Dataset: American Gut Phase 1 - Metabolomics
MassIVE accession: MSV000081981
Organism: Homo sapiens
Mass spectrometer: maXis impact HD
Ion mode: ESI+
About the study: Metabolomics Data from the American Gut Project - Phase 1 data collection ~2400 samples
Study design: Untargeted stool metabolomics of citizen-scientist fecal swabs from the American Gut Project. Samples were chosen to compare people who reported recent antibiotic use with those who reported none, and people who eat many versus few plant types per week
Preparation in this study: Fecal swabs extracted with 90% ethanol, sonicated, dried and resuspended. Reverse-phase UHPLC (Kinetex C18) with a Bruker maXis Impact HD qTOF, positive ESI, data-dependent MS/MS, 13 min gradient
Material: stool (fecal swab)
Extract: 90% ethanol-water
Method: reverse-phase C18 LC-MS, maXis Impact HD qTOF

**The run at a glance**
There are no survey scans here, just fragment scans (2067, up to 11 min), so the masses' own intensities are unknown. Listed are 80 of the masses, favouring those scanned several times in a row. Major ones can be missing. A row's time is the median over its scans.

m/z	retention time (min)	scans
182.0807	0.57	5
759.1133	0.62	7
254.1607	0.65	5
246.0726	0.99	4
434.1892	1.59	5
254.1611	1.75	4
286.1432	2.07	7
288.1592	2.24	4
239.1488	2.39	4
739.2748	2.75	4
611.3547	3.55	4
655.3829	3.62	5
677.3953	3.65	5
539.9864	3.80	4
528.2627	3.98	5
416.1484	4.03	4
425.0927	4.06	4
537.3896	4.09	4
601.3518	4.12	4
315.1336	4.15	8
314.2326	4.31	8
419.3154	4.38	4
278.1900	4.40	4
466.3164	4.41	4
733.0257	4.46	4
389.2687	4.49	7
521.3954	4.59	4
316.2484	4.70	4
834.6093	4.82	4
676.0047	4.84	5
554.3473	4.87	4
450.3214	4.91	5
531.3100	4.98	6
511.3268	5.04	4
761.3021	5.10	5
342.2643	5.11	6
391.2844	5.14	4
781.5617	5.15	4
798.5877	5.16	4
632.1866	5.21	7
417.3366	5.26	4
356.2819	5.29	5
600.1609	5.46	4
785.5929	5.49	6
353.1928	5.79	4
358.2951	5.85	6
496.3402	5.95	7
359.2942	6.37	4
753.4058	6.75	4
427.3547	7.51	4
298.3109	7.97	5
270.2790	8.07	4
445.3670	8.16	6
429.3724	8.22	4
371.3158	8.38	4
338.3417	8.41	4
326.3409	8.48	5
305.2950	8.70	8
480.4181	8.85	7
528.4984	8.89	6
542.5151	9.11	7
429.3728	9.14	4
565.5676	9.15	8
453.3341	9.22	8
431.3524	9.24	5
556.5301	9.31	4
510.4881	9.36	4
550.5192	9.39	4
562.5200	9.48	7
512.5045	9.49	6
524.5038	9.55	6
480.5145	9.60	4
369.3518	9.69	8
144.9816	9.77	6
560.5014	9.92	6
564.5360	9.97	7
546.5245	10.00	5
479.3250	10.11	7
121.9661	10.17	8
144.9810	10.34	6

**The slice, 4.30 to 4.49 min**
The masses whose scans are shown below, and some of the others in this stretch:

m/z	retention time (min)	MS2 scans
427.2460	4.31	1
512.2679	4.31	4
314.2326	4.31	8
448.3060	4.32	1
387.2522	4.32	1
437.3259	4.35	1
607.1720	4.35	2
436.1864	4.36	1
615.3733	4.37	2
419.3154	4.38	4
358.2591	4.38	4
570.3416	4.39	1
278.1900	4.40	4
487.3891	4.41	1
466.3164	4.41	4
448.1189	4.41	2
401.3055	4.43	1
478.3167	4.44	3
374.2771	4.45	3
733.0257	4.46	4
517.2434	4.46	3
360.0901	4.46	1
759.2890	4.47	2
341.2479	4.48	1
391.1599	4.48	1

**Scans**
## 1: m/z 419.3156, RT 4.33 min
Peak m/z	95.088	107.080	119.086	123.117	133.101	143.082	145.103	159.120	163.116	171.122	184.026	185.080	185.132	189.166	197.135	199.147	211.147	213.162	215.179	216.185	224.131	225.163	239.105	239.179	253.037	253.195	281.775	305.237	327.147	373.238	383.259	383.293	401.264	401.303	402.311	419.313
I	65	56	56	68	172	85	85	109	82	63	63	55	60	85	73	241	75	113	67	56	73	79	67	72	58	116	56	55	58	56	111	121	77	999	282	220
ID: The ion is C26H43O4+.
Fragment ions:
  m/z 419.313 precursor
  m/z 402.311 C26H42O3+•
  m/z 401.303 C26H41O3+
  m/z 383.293 C26H39O2+
  m/z 225.163 C17H21+
  m/z 215.179 C16H23+
  m/z 211.147 C16H19+
  m/z 199.147 C15H19+
  m/z 185.132 C14H17+
  m/z 185.080 C9H13O4+
  m/z 133.101 C10H13+
  m/z 123.117 C9H15+

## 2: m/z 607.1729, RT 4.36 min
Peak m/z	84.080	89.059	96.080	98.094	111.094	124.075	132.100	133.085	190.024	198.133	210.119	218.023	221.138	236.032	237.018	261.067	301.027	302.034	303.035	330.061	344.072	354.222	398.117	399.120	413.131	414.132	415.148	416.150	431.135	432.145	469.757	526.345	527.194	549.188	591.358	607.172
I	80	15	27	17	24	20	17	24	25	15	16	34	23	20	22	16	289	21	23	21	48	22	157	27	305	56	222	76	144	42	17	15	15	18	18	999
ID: Small ions: 133.085 C6H13O3+, 124.075 C7H10NO+, 84.080 C5H10N+. Possible markers: 84.080 (lysine or pipecolate immonium). No confident formula. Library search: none.

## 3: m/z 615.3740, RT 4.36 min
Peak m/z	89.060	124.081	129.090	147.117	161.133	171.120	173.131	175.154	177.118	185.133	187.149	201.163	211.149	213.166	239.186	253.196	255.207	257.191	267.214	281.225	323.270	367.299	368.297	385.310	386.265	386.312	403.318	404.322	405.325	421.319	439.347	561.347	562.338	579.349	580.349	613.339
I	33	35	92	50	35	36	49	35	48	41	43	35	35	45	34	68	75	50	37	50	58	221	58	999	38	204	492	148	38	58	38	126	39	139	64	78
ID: Ion C32H55O11+, likely [M+H]+ of C32H54O11; structure open.

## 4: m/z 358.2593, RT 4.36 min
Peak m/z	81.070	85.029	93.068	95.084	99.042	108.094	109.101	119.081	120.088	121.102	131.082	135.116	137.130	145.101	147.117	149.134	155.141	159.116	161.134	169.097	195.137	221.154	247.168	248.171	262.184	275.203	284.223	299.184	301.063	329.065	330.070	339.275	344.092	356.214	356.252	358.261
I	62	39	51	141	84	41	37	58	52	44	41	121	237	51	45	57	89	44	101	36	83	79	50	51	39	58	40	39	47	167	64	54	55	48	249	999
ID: Neutral losses: C3H9N to 299.184. Small ions: 145.101 C11H13+, 135.116 C10H15+, 119.081 C4H11N2O2+, 109.101 C8H13+, 85.029 C4H5O2+, 81.070 C6H9+. No confident formula. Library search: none.

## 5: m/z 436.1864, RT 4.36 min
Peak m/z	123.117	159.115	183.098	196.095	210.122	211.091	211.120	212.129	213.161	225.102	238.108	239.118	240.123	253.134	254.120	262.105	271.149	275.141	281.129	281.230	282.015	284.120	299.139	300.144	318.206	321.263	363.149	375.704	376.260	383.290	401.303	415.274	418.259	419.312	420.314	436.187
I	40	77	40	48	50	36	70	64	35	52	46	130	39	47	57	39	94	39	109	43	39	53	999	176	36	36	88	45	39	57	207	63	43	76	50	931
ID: Tentative composition C24H26N3O5+.

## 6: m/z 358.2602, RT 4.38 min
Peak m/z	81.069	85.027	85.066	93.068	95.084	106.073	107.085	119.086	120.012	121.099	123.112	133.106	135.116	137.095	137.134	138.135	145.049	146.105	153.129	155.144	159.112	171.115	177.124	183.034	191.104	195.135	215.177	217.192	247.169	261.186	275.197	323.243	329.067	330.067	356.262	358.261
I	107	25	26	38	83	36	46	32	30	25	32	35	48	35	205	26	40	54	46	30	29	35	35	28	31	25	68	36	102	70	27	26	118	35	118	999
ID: Small ions: 145.049 C6H9O4+, 135.116 C10H15+, 107.085 C8H11+. No confident formula. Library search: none.

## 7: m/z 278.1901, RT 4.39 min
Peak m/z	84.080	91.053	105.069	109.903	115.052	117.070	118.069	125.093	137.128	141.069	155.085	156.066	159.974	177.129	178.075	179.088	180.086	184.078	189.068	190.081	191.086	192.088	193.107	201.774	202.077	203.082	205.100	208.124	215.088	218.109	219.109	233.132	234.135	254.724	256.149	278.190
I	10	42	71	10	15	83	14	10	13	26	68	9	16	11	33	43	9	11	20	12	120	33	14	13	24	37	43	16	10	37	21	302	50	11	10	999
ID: The ion is C20H24N+. A better scan would help confirm this.
Fragment ions:
  m/z 278.190 precursor
  m/z 233.132 C18H17+
  m/z 205.100 C16H13+
  m/z 155.085 C12H11+
  m/z 141.069 C11H9+
  m/z 117.070 C9H9+
  m/z 105.069 C8H9+

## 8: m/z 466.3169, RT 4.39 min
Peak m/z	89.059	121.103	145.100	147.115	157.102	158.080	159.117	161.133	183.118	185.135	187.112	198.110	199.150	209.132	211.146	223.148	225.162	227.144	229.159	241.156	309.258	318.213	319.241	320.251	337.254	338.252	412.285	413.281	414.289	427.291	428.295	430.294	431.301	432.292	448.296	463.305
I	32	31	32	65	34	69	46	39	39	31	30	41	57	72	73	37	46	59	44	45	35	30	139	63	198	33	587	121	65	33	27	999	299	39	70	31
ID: Ion C26H44NO6+, likely [M+H]+ of C26H43NO6; structure open. A better scan would help confirm this.
Fragment ions:
  m/z 431.301 C26H41NO4+•
  m/z 430.294 C26H40NO4+
  m/z 319.241 C24H31+
  m/z 225.162 C17H21+
  m/z 209.132 C16H17+
  m/z 159.117 C12H15+
  m/z 158.080 C7H12NO3+

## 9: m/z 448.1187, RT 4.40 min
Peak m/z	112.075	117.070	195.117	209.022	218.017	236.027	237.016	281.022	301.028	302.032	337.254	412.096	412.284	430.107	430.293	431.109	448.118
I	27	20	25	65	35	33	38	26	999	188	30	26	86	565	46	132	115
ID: Tentative composition C17H20F6NO6+.
Fragment ions:
  m/z 448.118 precursor
  m/z 430.107 C17H18F6NO5+

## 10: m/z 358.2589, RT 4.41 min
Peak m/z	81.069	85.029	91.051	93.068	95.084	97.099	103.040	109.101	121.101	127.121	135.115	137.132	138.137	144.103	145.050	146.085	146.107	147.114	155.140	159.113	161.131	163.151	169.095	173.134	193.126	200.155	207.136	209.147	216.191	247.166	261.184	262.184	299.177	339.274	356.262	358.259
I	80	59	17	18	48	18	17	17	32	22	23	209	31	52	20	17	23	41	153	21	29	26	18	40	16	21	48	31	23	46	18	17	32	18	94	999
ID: Tentative composition C19H36NO5+.

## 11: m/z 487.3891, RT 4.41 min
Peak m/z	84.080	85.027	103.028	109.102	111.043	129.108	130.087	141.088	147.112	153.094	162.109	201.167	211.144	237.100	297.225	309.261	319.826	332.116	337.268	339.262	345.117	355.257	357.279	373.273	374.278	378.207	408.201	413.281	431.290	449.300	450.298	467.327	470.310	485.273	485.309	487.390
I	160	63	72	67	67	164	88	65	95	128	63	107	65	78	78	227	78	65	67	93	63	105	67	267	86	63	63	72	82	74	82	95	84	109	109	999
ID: Tentative composition C30H51N2O3+.

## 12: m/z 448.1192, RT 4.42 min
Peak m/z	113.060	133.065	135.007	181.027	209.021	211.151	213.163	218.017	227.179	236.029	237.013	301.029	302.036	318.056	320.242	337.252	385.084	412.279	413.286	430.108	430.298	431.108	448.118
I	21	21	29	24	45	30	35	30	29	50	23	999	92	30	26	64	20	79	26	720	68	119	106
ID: Tentative composition C17H20F6NO6+.
Fragment ions:
  m/z 448.118 precursor
  m/z 430.108 C17H18F6NO5+
  m/z 301.029 C11H7F6O3+
  m/z 209.021 C11H4F3O+

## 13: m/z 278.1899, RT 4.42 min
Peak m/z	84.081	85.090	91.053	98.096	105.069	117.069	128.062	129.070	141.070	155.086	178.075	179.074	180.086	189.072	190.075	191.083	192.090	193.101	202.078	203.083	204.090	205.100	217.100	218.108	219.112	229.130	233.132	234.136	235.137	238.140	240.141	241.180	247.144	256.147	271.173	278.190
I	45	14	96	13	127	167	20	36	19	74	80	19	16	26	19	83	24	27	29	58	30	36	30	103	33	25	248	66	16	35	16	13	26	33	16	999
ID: The ion is C20H24N+. Class: Dibenzocycloheptenes.
Fragment ions:
  m/z 278.190 precursor
  m/z 233.132 C18H17+
  m/z 218.108 C17H14+•
  m/z 205.100 C16H13+
  m/z 193.101 C15H13+
  m/z 155.086 C12H11+
  m/z 141.070 C11H9+
  m/z 129.070 C10H9+
  m/z 117.069 C9H9+
  m/z 105.069 C8H9+
  m/z 98.096 C6H12N+
  m/z 91.053 C7H7+
  m/z 84.081 C5H10N+

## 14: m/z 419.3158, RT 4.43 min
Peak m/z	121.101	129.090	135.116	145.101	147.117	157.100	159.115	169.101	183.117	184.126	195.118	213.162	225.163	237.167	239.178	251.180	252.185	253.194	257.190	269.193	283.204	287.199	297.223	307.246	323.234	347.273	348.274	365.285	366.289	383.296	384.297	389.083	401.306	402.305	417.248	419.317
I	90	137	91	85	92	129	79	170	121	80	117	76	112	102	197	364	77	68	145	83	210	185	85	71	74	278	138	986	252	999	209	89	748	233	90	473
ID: The ion is C26H43O4+. A better scan would help confirm this.

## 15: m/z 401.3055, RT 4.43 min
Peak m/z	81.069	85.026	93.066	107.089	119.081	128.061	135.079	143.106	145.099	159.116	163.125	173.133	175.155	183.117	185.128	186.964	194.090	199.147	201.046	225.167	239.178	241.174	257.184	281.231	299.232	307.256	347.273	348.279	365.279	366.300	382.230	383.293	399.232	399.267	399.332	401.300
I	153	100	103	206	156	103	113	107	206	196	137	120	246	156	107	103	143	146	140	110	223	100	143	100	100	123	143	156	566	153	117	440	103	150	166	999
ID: Neutral losses: H2O to 383.293, 3 H2O to 347.273. Small ions: 159.116 C12H15+, 119.081 C4H11N2O2+, 81.069 C6H9+. No confident formula. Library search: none.

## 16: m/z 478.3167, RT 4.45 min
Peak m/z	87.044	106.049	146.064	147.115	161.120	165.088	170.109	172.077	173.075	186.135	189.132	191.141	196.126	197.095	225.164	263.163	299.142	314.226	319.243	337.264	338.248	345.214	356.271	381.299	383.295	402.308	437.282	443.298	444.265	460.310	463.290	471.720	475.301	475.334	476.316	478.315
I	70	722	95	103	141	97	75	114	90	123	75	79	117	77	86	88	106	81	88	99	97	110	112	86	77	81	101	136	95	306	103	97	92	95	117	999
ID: The ion is C27H44NO6+.

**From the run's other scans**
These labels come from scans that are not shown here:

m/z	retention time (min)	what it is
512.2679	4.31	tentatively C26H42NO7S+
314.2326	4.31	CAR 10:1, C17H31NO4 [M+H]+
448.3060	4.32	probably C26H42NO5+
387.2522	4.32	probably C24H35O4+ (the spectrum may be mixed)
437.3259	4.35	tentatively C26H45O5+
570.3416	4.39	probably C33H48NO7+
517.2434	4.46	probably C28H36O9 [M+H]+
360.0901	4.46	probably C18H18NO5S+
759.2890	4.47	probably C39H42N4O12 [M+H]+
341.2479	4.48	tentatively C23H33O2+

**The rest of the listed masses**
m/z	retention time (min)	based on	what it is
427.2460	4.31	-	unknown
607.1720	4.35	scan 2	unknown
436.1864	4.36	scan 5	tentatively C24H26N3O5+
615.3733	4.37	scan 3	probably C32H54O11 [M+H]+
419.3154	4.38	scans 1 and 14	C26H43O4+
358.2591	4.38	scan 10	tentatively C19H36NO5+
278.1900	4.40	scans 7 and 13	probably C20H24N+
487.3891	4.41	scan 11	tentatively C30H51N2O3+
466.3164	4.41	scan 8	probably C26H43NO6 [M+H]+
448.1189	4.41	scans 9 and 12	tentatively C17H20F6NO6+
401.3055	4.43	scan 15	unknown
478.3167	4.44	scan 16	probably C27H44NO6+
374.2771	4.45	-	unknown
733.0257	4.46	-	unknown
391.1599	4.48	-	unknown